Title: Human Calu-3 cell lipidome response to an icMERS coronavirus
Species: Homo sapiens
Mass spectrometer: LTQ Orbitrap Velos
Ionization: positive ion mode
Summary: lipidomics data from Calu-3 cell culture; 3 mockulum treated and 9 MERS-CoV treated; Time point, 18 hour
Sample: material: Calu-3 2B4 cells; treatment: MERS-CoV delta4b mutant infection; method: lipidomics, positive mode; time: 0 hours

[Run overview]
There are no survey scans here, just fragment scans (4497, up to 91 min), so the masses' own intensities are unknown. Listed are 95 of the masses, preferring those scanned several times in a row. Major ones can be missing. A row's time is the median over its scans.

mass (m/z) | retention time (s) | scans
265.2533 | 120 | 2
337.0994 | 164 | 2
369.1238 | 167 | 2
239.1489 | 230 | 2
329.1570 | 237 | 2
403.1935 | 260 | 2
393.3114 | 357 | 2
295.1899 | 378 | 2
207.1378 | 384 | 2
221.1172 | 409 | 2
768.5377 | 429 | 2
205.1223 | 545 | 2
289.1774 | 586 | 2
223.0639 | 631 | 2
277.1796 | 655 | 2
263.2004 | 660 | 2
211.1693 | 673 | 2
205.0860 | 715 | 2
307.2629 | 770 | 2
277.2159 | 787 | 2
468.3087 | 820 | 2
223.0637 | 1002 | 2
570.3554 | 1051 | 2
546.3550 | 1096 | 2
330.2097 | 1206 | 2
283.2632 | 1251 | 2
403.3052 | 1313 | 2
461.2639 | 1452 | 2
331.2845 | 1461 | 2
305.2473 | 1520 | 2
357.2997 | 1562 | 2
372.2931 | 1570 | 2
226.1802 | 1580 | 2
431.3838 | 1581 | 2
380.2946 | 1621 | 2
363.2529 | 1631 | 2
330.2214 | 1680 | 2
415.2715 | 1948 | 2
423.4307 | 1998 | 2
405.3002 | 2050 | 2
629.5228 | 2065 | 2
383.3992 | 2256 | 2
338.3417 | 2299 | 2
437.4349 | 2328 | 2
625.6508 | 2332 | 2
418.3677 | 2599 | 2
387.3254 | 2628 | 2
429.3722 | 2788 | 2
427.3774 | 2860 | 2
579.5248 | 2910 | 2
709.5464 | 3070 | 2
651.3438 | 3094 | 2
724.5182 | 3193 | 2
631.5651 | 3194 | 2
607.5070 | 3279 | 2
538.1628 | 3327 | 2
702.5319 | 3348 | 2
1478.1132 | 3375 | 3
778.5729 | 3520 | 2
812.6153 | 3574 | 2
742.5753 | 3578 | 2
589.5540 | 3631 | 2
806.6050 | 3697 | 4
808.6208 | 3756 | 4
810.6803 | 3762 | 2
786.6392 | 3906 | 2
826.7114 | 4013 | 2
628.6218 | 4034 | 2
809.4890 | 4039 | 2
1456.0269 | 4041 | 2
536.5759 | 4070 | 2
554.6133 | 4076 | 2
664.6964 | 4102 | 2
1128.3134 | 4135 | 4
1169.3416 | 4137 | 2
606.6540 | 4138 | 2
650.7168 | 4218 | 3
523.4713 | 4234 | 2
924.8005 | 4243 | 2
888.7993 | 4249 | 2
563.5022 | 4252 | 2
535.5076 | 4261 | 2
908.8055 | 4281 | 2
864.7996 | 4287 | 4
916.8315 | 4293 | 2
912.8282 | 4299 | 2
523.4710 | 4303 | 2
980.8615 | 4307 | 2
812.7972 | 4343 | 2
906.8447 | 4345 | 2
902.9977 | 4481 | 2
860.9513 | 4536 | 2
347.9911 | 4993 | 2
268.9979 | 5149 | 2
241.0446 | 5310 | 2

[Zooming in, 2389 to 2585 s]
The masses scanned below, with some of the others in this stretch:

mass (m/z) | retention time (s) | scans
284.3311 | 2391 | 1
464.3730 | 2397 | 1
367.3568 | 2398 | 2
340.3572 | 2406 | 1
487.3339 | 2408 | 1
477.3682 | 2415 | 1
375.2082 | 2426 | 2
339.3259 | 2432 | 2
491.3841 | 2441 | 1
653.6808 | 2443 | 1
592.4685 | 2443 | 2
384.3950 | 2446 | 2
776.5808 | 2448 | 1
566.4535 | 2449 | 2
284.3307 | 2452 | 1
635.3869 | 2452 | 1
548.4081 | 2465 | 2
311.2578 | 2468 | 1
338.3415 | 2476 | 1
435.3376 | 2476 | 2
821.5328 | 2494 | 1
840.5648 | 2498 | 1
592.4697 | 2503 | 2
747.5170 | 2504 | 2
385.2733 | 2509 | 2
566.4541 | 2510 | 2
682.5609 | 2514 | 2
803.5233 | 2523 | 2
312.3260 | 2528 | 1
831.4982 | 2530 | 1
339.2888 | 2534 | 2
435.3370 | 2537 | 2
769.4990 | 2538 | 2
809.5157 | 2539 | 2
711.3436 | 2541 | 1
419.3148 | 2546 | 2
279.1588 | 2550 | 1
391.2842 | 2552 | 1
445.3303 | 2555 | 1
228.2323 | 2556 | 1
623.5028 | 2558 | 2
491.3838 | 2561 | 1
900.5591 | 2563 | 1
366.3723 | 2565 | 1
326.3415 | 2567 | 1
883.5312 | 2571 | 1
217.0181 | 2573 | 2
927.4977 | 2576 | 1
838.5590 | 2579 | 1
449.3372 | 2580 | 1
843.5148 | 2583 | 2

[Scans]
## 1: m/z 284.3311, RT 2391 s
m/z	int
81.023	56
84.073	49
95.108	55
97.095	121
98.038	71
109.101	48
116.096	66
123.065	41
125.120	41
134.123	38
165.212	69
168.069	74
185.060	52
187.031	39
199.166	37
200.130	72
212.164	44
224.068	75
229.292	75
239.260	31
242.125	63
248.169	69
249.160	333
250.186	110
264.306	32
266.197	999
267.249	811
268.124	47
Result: Tentative composition C19H42N+. Some main peaks are unassigned, so the spectrum may be mixed.

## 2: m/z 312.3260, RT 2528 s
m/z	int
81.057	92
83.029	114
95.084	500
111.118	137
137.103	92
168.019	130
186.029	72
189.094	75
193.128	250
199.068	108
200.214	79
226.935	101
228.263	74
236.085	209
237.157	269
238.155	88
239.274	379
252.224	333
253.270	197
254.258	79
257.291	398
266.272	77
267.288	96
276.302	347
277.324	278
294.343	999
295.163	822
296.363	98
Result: Tentative composition C20H42NO+.

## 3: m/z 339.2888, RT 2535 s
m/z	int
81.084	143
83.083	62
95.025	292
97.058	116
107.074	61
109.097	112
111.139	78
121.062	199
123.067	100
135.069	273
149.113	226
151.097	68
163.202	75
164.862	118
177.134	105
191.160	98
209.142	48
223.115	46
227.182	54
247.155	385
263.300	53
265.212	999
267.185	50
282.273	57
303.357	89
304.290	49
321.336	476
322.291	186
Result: Ion formula C21H39O3+; adduct and structure open. This scan alone may not settle the call. Some main peaks are unassigned, so the spectrum may be mixed.

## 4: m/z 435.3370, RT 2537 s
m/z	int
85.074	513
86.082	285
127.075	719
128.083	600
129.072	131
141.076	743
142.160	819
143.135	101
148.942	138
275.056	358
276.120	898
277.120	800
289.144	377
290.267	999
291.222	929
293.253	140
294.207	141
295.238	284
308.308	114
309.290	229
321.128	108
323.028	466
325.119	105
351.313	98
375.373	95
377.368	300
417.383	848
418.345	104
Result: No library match. Formula: undetermined. Low-mass fragments fit 127.075 C7H11O2+.

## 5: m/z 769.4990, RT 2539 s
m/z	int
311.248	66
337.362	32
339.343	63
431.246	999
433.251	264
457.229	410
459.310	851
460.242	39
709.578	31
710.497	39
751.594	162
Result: Tentative composition C40H75NaO10P+. This ion alone may not settle the call.

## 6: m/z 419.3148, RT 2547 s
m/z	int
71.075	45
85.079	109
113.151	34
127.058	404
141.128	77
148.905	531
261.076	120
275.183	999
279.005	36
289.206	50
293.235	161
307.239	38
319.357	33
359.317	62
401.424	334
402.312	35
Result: Ion formula C26H43O4+; adduct and structure open. This scan alone may not settle the call. Some main peaks are unassigned, so the spectrum may be mixed.

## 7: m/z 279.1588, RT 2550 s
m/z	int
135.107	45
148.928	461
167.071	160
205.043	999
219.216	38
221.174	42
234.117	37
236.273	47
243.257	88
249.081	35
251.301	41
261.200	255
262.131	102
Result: Tentative composition C16H23O4+. This scan alone may not settle the call. Some main peaks are unassigned, so the spectrum may be mixed.

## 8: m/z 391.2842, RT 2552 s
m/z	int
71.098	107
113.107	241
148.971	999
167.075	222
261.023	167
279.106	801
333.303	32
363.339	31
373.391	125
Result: Tentative composition C24H39O4+. This scan alone may not settle the call. Some main peaks are unassigned, so the spectrum may be mixed.

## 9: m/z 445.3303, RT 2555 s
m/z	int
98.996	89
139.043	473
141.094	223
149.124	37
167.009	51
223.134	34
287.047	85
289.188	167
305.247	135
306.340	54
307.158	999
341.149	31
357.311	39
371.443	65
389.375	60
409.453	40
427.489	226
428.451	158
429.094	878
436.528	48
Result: Tentative composition C28H45O4+. This scan alone may not settle the call. Some main peaks are unassigned, so the spectrum may be mixed.

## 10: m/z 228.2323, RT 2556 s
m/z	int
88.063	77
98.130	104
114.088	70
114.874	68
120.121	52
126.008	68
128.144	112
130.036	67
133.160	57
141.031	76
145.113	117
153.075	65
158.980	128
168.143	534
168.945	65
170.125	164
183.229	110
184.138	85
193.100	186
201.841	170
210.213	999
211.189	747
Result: Tentative composition C14H30NO+. This scan alone may not settle the call. Some main peaks are unassigned, so the spectrum may be mixed.

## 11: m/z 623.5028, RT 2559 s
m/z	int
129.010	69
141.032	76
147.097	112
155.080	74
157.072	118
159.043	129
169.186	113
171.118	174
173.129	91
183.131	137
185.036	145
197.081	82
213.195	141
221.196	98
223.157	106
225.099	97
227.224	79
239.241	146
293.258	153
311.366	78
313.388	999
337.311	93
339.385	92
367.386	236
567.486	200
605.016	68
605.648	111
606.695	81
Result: Ion formula C41H67O4+; adduct and structure open. This scan alone may not settle the call. Some main peaks are unassigned, so the spectrum may be mixed.

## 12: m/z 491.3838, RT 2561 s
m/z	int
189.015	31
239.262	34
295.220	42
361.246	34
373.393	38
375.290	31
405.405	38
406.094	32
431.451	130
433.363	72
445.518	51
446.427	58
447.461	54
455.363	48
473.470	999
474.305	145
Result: Tentative composition C29H51N2O4+. This scan alone may not settle the call. Some main peaks are unassigned, so the spectrum may be mixed.

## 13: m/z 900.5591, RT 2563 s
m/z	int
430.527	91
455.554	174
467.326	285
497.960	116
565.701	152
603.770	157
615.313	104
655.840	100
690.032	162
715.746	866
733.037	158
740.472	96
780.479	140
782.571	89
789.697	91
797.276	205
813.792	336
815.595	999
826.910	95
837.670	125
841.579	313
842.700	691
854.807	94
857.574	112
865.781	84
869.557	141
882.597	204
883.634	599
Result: Tentative composition C47H83NO13P+. This ion alone may not settle the call.

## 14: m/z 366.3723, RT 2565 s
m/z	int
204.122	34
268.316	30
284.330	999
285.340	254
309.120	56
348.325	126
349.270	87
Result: Tentative composition C24H48NO+.

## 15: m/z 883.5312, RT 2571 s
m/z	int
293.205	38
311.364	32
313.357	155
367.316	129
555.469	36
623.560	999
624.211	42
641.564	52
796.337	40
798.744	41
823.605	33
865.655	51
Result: Tentatively the lipid PI 38:6 (C47H79O13P, [M+H]+). This ion alone may not settle the call. Estimated probability 0.63.
Assigned peaks: 623.560 C39H75O5+

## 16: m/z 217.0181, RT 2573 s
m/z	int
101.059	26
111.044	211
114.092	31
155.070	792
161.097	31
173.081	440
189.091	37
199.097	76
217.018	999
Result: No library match. Formula: undetermined. Low-mass fragments fit 111.044 C6H7O2+.

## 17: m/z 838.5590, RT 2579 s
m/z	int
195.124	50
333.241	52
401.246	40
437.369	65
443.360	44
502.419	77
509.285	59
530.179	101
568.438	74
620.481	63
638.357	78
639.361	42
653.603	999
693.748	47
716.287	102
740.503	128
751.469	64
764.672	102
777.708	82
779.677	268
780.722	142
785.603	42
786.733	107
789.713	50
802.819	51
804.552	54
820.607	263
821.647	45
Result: Tentative composition C46H81NO10P+. Estimated probability 0.73. Class: Glycerophospholipids.
Assigned peaks: 509.285 C24H46O9P+; 568.438 C36H58NO4+; 620.481 C37H67NO4P+; 740.503 C44H71NO6P+

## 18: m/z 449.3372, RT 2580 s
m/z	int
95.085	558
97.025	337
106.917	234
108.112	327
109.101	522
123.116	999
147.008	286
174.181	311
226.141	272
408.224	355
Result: Tentative composition C26H45N2O4+. Estimated probability 0.71.
Assigned peaks: 95.085 C7H11+; 109.101 C8H13+; 123.116 C9H15+

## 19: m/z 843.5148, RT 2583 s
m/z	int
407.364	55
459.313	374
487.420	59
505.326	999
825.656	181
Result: Tentative composition C46H77NaO10P+.
Assigned peaks: 505.326 C24H51NaO7P+

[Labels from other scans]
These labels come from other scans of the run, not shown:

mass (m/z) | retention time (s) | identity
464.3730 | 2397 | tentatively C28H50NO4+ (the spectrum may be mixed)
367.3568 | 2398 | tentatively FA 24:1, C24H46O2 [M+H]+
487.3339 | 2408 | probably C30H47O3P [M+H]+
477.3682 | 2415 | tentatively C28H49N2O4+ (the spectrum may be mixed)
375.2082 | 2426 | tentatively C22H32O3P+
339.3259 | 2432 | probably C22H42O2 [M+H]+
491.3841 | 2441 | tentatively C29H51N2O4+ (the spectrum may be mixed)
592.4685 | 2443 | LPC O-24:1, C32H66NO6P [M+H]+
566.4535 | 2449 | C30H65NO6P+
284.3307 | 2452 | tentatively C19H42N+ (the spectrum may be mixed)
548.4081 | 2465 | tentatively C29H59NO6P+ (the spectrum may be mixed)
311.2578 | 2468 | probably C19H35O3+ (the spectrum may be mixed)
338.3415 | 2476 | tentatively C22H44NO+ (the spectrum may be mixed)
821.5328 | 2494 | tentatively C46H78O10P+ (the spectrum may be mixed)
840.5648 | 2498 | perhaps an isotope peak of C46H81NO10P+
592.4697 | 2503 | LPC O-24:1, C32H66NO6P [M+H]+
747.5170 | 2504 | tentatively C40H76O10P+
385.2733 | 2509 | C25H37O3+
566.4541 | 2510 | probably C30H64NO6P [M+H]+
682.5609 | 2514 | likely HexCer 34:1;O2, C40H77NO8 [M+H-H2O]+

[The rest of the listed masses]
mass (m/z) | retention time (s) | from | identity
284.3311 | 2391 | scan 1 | tentatively C19H42N+ (the spectrum may be mixed)
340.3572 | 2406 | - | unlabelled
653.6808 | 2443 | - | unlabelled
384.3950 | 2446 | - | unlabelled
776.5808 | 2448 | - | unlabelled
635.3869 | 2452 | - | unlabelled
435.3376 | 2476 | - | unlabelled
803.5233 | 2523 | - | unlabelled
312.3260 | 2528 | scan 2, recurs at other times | tentatively C20H42NO+ (perhaps background, or a peak's tail)
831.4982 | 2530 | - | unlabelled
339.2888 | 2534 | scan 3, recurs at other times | probably C21H39O3+ (the spectrum may be mixed) (perhaps background, or a peak's tail)
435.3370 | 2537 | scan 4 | unlabelled
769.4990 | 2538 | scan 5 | tentatively C40H75NaO10P+
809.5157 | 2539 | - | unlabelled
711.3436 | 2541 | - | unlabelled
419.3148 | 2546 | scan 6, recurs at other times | probably C26H43O4+ (the spectrum may be mixed) (perhaps background, or a peak's tail)
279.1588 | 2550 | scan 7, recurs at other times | tentatively C16H23O4+ (the spectrum may be mixed) (perhaps background, or a peak's tail)
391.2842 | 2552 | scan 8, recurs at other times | tentatively C24H39O4+ (the spectrum may be mixed) (perhaps background, or a peak's tail)
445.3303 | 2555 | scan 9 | tentatively C28H45O4+ (the spectrum may be mixed)
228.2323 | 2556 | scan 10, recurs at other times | tentatively C14H30NO+ (the spectrum may be mixed) (perhaps background, or a peak's tail)
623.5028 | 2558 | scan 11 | probably C41H67O4+ (the spectrum may be mixed)
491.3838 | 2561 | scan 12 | tentatively C29H51N2O4+ (the spectrum may be mixed)
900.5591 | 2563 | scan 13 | tentatively C47H83NO13P+
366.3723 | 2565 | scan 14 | tentatively C24H48NO+
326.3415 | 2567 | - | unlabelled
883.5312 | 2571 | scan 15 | tentatively PI 38:6, C47H79O13P [M+H]+
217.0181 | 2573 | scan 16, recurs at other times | unlabelled (perhaps background, or a peak's tail)
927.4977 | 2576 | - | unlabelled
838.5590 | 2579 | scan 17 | tentatively C46H81NO10P+
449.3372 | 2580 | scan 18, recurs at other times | tentatively C26H45N2O4+ (perhaps background, or a peak's tail)
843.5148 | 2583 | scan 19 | tentatively C46H77NaO10P+